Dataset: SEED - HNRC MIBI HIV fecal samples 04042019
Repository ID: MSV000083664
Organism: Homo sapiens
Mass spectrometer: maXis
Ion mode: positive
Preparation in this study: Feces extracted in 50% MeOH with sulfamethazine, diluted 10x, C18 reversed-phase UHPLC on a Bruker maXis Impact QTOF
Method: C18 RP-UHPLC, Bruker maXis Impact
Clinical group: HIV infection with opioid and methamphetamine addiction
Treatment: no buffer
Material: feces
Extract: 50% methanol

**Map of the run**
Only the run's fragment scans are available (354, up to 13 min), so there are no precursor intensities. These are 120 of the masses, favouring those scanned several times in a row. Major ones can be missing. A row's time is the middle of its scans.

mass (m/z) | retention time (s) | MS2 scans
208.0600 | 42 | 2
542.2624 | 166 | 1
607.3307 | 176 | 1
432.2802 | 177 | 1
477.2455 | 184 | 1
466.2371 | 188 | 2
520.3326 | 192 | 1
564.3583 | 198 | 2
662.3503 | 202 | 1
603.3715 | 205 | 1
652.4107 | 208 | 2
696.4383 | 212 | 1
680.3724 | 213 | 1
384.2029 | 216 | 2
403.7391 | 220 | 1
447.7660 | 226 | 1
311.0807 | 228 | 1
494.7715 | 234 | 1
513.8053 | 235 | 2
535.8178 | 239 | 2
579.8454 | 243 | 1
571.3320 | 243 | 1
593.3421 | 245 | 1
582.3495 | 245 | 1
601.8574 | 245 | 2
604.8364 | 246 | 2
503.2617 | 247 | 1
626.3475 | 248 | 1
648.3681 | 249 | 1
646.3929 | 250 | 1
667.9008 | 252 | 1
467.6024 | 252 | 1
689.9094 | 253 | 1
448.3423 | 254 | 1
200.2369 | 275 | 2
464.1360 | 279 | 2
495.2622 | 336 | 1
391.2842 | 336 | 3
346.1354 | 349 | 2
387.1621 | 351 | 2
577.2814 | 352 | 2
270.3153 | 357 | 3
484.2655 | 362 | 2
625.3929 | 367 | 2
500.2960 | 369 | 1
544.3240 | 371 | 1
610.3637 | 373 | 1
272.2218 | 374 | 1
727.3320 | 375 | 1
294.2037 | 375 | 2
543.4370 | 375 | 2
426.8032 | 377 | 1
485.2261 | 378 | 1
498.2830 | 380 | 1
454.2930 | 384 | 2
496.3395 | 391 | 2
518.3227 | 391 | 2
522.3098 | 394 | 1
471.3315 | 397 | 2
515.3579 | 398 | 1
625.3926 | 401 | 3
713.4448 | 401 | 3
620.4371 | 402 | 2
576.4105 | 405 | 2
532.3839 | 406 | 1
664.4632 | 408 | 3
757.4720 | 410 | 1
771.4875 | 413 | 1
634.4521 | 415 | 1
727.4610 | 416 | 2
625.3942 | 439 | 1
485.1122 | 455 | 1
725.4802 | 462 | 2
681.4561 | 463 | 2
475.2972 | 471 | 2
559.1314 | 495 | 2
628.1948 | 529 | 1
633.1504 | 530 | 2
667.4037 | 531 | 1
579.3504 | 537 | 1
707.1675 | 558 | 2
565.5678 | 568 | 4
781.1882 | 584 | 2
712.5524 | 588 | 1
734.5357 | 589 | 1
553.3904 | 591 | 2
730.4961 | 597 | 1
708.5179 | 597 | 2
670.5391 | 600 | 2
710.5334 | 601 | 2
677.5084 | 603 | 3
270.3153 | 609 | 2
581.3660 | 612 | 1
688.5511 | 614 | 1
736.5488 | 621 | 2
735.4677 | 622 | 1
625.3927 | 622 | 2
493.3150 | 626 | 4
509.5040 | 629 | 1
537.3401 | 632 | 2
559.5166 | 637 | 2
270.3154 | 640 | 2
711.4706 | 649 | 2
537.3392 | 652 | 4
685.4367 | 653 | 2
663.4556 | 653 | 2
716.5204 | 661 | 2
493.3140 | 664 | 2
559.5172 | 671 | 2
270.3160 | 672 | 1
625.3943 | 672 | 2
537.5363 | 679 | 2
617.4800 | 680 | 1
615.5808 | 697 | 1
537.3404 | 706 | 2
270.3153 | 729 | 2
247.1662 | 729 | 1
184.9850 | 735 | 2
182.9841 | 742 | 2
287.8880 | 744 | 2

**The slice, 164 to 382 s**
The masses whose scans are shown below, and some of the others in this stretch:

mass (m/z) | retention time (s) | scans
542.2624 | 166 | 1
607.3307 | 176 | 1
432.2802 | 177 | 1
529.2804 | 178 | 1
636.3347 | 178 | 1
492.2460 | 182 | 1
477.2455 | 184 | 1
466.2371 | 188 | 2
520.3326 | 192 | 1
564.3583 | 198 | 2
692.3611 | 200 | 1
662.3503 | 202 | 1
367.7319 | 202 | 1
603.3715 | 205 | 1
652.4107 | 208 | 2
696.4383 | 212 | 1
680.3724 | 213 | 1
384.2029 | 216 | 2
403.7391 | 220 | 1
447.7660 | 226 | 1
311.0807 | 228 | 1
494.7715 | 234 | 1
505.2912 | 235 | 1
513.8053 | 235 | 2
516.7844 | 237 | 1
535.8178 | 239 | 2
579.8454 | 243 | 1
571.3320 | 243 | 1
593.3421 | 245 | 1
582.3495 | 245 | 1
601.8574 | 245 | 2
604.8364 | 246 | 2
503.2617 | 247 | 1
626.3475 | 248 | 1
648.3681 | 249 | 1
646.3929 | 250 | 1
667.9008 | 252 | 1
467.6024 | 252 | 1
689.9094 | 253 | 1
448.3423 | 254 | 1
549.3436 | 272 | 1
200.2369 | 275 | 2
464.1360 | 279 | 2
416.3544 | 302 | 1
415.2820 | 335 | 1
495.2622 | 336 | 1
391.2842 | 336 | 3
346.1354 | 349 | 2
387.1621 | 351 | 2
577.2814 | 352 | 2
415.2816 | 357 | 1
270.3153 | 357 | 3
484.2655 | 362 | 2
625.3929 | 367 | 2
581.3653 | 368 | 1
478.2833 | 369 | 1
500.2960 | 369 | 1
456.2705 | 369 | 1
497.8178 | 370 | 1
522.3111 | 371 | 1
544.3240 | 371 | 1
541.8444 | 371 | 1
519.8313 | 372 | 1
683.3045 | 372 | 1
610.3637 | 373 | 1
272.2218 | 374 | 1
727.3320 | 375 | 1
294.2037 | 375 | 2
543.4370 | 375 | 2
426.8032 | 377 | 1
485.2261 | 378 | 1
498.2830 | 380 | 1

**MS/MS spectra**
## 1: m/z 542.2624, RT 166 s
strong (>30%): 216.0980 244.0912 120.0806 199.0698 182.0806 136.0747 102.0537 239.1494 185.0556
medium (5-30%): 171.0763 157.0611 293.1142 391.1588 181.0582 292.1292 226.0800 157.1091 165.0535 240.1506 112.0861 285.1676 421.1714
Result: Small ions: 120.0806 C8H10N+, 112.0861 C5H10N3+, 102.0537 C4H8NO2+. Commonly read as 120.0806 (phenylalanine immonium), though other structures fit. No confident formula. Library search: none.

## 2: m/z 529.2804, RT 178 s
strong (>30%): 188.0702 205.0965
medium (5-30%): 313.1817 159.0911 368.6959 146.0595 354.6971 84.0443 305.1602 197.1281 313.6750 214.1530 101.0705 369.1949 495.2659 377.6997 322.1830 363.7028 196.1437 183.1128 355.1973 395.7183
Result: Small ions: 159.0911 C10H11N2+, 101.0705 C4H9N2O+, 84.0443 C4H6NO+. Commonly read as 159.0911 (tryptophan immonium), 84.0443 (glutamate or glutamine fragment), though other structures fit. No confident formula. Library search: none.

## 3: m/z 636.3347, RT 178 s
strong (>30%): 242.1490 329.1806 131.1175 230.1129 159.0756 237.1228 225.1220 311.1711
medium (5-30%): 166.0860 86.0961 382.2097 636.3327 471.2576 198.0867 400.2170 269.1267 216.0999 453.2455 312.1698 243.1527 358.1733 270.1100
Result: Small ions: 159.0756 C6H11N2O3+, 86.0961 C5H12N+. Commonly read as 86.0961 (leucine or isoleucine immonium), though other structures fit. No confident formula. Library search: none.

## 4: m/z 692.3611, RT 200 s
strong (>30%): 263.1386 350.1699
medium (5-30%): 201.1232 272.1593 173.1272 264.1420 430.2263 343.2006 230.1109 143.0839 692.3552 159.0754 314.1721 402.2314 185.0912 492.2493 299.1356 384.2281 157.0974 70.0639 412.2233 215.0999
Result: Small ions: 159.0754 C6H11N2O3+. No confident formula. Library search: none.

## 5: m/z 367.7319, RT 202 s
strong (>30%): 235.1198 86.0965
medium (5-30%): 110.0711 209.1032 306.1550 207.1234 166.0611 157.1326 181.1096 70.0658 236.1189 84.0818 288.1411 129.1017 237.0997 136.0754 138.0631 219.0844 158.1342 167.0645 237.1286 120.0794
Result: Small ions: 86.0965 C5H12N+, 70.0658 C4H8N+. Commonly read as 86.0965 (leucine or isoleucine immonium), though other structures fit. No confident formula. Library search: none.

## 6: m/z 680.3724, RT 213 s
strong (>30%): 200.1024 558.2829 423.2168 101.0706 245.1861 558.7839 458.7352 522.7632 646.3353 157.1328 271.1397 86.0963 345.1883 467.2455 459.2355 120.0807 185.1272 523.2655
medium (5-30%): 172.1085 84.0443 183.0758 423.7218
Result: Tentative composition C30H50N9O9+.
Fragment ions:
- 84.0443: C4H6NO+
- 86.0963: C5H12N+
- 101.0706: C4H9N2O+
- 120.0807: C8H10N+
- 157.1328: C8H17N2O+
- 172.1085: C7H14N3O2+
- 183.0758: C8H11N2O3+
- 185.1272: C9H17N2O2+
- 200.1024: C8H14N3O3+
- 245.1861: C12H25N2O3+
- 467.2455: C17H35N6O9+

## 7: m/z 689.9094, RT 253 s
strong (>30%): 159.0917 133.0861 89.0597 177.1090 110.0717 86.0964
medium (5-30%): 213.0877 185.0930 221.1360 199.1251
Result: Small ions: 133.0861 C6H13O3+, 89.0597 C4H9O2+, 86.0964 C5H12N+. Commonly read as 133.0861 (polyethylene glycol unit), 89.0597 (polyethylene glycol unit), 86.0964 (leucine or isoleucine immonium), though other structures fit. No confident formula. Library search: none.

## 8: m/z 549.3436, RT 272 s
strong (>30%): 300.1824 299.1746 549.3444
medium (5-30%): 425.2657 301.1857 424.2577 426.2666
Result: C32H45N4O4+; most likely C32H44N4O4 as [M+H]+. No structure assigned. Class: Tetrapyrroles and derivatives. This scan alone may not settle the call.
Fragment ions:
- 299.1746: C18H23N2O2+
- 300.1824: C18H24N2O2+•
- 424.2577: C25H34N3O3+
- 549.3444: precursor

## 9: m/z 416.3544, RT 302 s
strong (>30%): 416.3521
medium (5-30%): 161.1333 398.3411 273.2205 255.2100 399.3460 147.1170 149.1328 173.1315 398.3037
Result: [M+H]+ of C27H45NO2, probably Tomatidine, CC1CCC2(NC1)OC1CC3C4CCC5CC(O)CCC5(C)C4CCC3(C)C1C2C. Class: Steroids and steroid derivatives.
Ranked candidates for C27H45NO2 [M+H]+:
- 0.87 Tomatidine, CC1CCC2(NC1)OC1CC3C4CCC5CC(O)CCC5(C)C4CCC3(C)C1C2C
- 0.13 something else
Fragment ions:
- 147.1170: C11H15+
- 149.1328: C11H17+
- 173.1315: C13H17+
- 255.2100: C19H27+
- 273.2205: C19H29O+
- 398.3411: C27H44NO+
- 416.3521: precursor

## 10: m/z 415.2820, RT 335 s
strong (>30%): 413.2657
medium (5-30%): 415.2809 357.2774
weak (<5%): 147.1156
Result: Composition C24H40NaO4+; not identified further.

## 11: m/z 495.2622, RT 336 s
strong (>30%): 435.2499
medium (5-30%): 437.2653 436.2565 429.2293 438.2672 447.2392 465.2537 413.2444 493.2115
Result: Formula candidates: C23H45O7P2+, score 0.09. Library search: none.

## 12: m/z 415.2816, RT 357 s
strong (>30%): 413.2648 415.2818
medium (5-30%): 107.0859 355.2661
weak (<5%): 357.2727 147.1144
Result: Composition C24H40NaO4+; not identified further.

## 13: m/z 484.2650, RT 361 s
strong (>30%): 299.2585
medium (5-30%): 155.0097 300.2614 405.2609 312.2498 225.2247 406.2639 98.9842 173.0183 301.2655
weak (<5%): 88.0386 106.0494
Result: Probably LPS 15:0, C21H42NO9P, as [M+H]+.
Fragment ions:
- 88.0386: C3H6NO2+
- 98.9842: H4O4P+
- 106.0494: C3H8NO3+
- 155.0097: C3H8O5P+
- 299.2585: C18H35O3+

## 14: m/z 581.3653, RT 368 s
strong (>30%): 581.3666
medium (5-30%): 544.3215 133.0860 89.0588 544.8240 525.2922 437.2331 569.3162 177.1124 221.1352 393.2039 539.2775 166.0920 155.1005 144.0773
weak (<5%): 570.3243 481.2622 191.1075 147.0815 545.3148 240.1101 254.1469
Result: Small ions: 133.0860 C6H13O3+, 89.0588 C4H9O2+. Commonly read as 133.0860 (polyethylene glycol unit), 89.0588 (polyethylene glycol unit), though other structures fit. No confident formula. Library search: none.

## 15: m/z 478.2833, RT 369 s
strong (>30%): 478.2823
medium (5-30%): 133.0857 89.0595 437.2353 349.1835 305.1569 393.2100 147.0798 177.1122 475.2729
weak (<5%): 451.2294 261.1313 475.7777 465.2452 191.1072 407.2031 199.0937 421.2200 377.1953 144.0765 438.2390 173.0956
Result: Small ions: 89.0595 C4H9O2+. Commonly read as 89.0595 (polyethylene glycol unit), though other structures fit. No confident formula. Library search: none.

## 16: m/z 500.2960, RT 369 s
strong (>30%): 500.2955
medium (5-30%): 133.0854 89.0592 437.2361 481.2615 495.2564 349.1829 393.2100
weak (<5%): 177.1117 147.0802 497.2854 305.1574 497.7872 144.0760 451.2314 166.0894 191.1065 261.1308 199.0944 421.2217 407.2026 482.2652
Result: Small ions: 144.0760 C5H10N3O2+, 89.0592 C4H9O2+. Commonly read as 89.0592 (polyethylene glycol unit), though other structures fit. No confident formula. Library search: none.

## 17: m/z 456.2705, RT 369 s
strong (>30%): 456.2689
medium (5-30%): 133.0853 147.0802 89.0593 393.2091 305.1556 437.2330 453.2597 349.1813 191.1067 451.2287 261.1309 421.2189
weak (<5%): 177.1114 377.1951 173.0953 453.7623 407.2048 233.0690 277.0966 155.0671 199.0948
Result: Small ions: 89.0593 C4H9O2+. Commonly read as 89.0593 (polyethylene glycol unit), though other structures fit. No confident formula. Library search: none.

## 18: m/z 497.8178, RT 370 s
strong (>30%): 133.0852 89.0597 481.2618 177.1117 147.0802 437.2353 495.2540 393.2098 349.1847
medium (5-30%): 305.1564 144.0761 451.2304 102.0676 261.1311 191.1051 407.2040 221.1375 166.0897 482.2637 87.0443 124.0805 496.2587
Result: Small ions: 144.0761 C5H10N3O2+, 89.0597 C4H9O2+, 87.0443 C4H7O2+. Commonly read as 89.0597 (polyethylene glycol unit), though other structures fit. No confident formula. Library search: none.

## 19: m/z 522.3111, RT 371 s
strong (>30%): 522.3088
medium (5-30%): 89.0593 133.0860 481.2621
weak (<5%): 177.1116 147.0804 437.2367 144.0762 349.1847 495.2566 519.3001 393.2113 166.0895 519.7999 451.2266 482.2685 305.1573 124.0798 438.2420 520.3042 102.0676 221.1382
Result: Small ions: 144.0762 C5H10N3O2+, 133.0860 C6H13O3+, 89.0593 C4H9O2+. Commonly read as 133.0860 (polyethylene glycol unit), 89.0593 (polyethylene glycol unit), though other structures fit. No confident formula. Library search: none.

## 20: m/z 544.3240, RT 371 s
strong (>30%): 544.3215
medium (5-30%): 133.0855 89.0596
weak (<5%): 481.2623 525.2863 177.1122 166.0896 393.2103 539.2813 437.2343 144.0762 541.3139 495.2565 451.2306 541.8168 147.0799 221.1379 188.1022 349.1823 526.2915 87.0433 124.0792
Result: Small ions: 144.0762 C5H10N3O2+, 89.0596 C4H9O2+, 87.0433 C4H7O2+. Commonly read as 89.0596 (polyethylene glycol unit), though other structures fit. No confident formula. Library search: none.

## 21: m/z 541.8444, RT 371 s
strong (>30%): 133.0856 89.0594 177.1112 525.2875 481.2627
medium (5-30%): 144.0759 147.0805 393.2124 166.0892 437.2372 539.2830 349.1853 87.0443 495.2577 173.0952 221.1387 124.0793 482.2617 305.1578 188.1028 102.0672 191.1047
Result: Small ions: 144.0759 C5H10N3O2+, 89.0594 C4H9O2+, 87.0443 C4H7O2+. Commonly read as 89.0594 (polyethylene glycol unit), though other structures fit. No confident formula. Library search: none.

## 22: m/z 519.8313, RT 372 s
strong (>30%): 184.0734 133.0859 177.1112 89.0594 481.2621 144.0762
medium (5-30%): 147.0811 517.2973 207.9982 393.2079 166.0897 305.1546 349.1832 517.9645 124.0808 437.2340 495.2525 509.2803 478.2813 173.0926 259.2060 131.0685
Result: Small ions: 144.0762 C5H10N3O2+, 133.0859 C6H13O3+, 89.0594 C4H9O2+. Commonly read as 133.0859 (polyethylene glycol unit), 89.0594 (polyethylene glycol unit), though other structures fit. No confident formula. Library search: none.

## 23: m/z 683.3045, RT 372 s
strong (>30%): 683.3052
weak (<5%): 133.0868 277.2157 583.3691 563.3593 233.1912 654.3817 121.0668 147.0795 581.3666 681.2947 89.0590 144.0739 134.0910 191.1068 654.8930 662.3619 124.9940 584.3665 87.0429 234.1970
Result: Small ions: 89.0590 C4H9O2+, 87.0429 C4H7O2+. Commonly read as 89.0590 (polyethylene glycol unit), though other structures fit. No confident formula. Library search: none.

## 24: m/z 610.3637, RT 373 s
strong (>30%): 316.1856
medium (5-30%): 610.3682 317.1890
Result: Formula candidates: C29H58NO8P2+, score 0.16. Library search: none.

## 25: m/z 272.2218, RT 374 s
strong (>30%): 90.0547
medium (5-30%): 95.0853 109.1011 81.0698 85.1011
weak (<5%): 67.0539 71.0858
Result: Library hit: CCCCCCCCCCCC(=O)NC(C)C(=O)O; C15H29NO3; [M+H]+. Alternative with the same formula: N-Dodecanoyl-N-methylglycine.
Fragment ions:
- 81.0698: C6H9+
- 85.1011: C6H13+
- 90.0547: C3H8NO2+
- 95.0853: C7H11+
- 109.1011: C8H13+

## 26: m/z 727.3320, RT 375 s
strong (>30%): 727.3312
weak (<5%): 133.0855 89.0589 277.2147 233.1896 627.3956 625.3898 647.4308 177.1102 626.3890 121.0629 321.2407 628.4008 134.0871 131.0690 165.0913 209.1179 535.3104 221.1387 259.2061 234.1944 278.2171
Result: Small ions: 165.0913 C10H13O2+, 89.0589 C4H9O2+. Commonly read as 89.0589 (polyethylene glycol unit), though other structures fit. No confident formula. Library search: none.

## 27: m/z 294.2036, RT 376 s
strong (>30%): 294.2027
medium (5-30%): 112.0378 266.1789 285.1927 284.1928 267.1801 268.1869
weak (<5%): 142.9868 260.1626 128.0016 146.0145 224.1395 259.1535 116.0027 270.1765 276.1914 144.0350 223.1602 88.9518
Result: Elutes with scan 25, and together they fit one molecule, C15H29NO3, as [M+H]+ there and [M+Na]+ here. That would make the ion C15H29NNaO3+.

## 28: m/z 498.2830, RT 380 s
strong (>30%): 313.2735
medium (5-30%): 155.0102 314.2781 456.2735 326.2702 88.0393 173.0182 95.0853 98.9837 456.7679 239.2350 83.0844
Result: Probably LPS 16:0, C22H44NO9P, as [M+H]+.
Fragment ions:
- 83.0844: C6H11+
- 88.0393: C3H6NO2+
- 95.0853: C7H11+
- 98.9837: H4O4P+
- 155.0102: C3H8O5P+
- 239.2350: C16H31O+
- 313.2735: C19H37O3+
- 456.2735: C20H43NO8P+

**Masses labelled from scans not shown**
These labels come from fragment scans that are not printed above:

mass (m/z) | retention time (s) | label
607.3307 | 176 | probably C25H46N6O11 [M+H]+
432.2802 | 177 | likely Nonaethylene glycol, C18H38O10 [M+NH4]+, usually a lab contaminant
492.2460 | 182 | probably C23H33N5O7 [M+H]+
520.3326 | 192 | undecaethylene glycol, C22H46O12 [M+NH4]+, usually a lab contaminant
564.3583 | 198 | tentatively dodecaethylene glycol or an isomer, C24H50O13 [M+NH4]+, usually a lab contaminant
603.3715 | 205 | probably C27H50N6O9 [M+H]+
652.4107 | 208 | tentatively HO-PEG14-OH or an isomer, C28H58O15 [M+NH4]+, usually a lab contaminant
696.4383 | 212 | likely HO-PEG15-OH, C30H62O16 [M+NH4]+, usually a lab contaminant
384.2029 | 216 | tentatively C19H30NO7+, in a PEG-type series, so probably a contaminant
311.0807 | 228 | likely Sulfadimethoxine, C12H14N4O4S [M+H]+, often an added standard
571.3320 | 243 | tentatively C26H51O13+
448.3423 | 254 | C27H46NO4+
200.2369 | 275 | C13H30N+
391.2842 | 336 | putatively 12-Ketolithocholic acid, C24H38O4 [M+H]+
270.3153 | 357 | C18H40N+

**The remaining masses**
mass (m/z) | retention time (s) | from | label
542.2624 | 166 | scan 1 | no label
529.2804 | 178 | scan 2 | no label
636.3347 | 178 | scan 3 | no label
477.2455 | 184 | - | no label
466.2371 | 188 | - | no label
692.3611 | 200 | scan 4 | no label
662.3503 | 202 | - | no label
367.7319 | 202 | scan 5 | no label
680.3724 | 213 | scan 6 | tentatively C30H50N9O9+
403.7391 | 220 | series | probably an ethoxylated polymer, one of a series 44.026 Da apart in neutral mass
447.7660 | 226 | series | probably an ethoxylated polymer, one of a series 44.026 Da apart in neutral mass
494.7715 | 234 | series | probably an ethoxylated polymer, one of a series 44.026 Da apart in neutral mass
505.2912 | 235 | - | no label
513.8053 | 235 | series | probably an ethoxylated polymer, one of a series 44.026 Da apart in neutral mass
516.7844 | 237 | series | probably an ethoxylated polymer, one of a series 44.026 Da apart in neutral mass
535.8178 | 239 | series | probably an ethoxylated polymer, one of a series 44.026 Da apart in neutral mass
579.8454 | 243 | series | probably an ethoxylated polymer, one of a series 44.026 Da apart in neutral mass
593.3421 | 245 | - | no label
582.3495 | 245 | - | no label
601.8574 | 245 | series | probably an ethoxylated polymer, one of a series 44.026 Da apart in neutral mass
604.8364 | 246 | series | probably an ethoxylated polymer, one of a series 44.026 Da apart in neutral mass
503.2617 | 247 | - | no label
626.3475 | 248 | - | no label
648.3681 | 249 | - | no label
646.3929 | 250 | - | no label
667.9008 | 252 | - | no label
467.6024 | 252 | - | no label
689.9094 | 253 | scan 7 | no label
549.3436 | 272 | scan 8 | probably C32H44N4O4 [M+H]+
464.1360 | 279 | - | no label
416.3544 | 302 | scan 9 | likely Tomatidine, C27H45NO2 [M+H]+
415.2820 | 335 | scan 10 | probably C24H40NaO4+
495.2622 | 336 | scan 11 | no label
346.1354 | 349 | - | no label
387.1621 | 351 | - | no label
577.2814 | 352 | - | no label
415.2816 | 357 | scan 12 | probably C24H40NaO4+
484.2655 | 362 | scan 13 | likely LPS 15:0, C21H42NO9P [M+H]+
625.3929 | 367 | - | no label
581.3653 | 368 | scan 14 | no label
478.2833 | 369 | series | probably an ethoxylated polymer, one of a series 44.026 Da apart in neutral mass
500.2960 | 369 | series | probably an ethoxylated polymer, one of a series 44.026 Da apart in neutral mass
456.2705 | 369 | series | probably an ethoxylated polymer, one of a series 44.026 Da apart in neutral mass
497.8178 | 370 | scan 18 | no label
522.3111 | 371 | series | probably an ethoxylated polymer, one of a series 44.026 Da apart in neutral mass
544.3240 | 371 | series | probably an ethoxylated polymer, one of a series 44.026 Da apart in neutral mass
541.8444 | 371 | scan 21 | no label
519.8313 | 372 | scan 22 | no label
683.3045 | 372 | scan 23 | no label
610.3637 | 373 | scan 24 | no label
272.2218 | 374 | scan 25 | putatively CCCCCCCCCCCC(=O)NC(C)C(=O)O or an isomer, C15H29NO3 [M+H]+
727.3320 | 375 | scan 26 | no label
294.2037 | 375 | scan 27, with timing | probably [M+Na]+ of the molecule that gives 272.2218 (putatively CCCCCCCCCCCC(=O)NC(C)C(=O)O or an isomer)
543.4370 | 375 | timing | probably [2M+H]+ of the molecule that gives 272.2218 (putatively CCCCCCCCCCCC(=O)NC(C)C(=O)O or an isomer)
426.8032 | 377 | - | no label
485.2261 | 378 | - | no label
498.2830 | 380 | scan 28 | likely LPS 16:0, C22H44NO9P [M+H]+

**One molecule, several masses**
- At 374 s, 3 masses probably come from one molecule, putatively CCCCCCCCCCCC(=O)NC(C)C(=O)O or an isomer (C15H29NO3): 272.2218 [M+H]+, 294.2037 [M+Na]+ and 543.4370 [2M+H]+.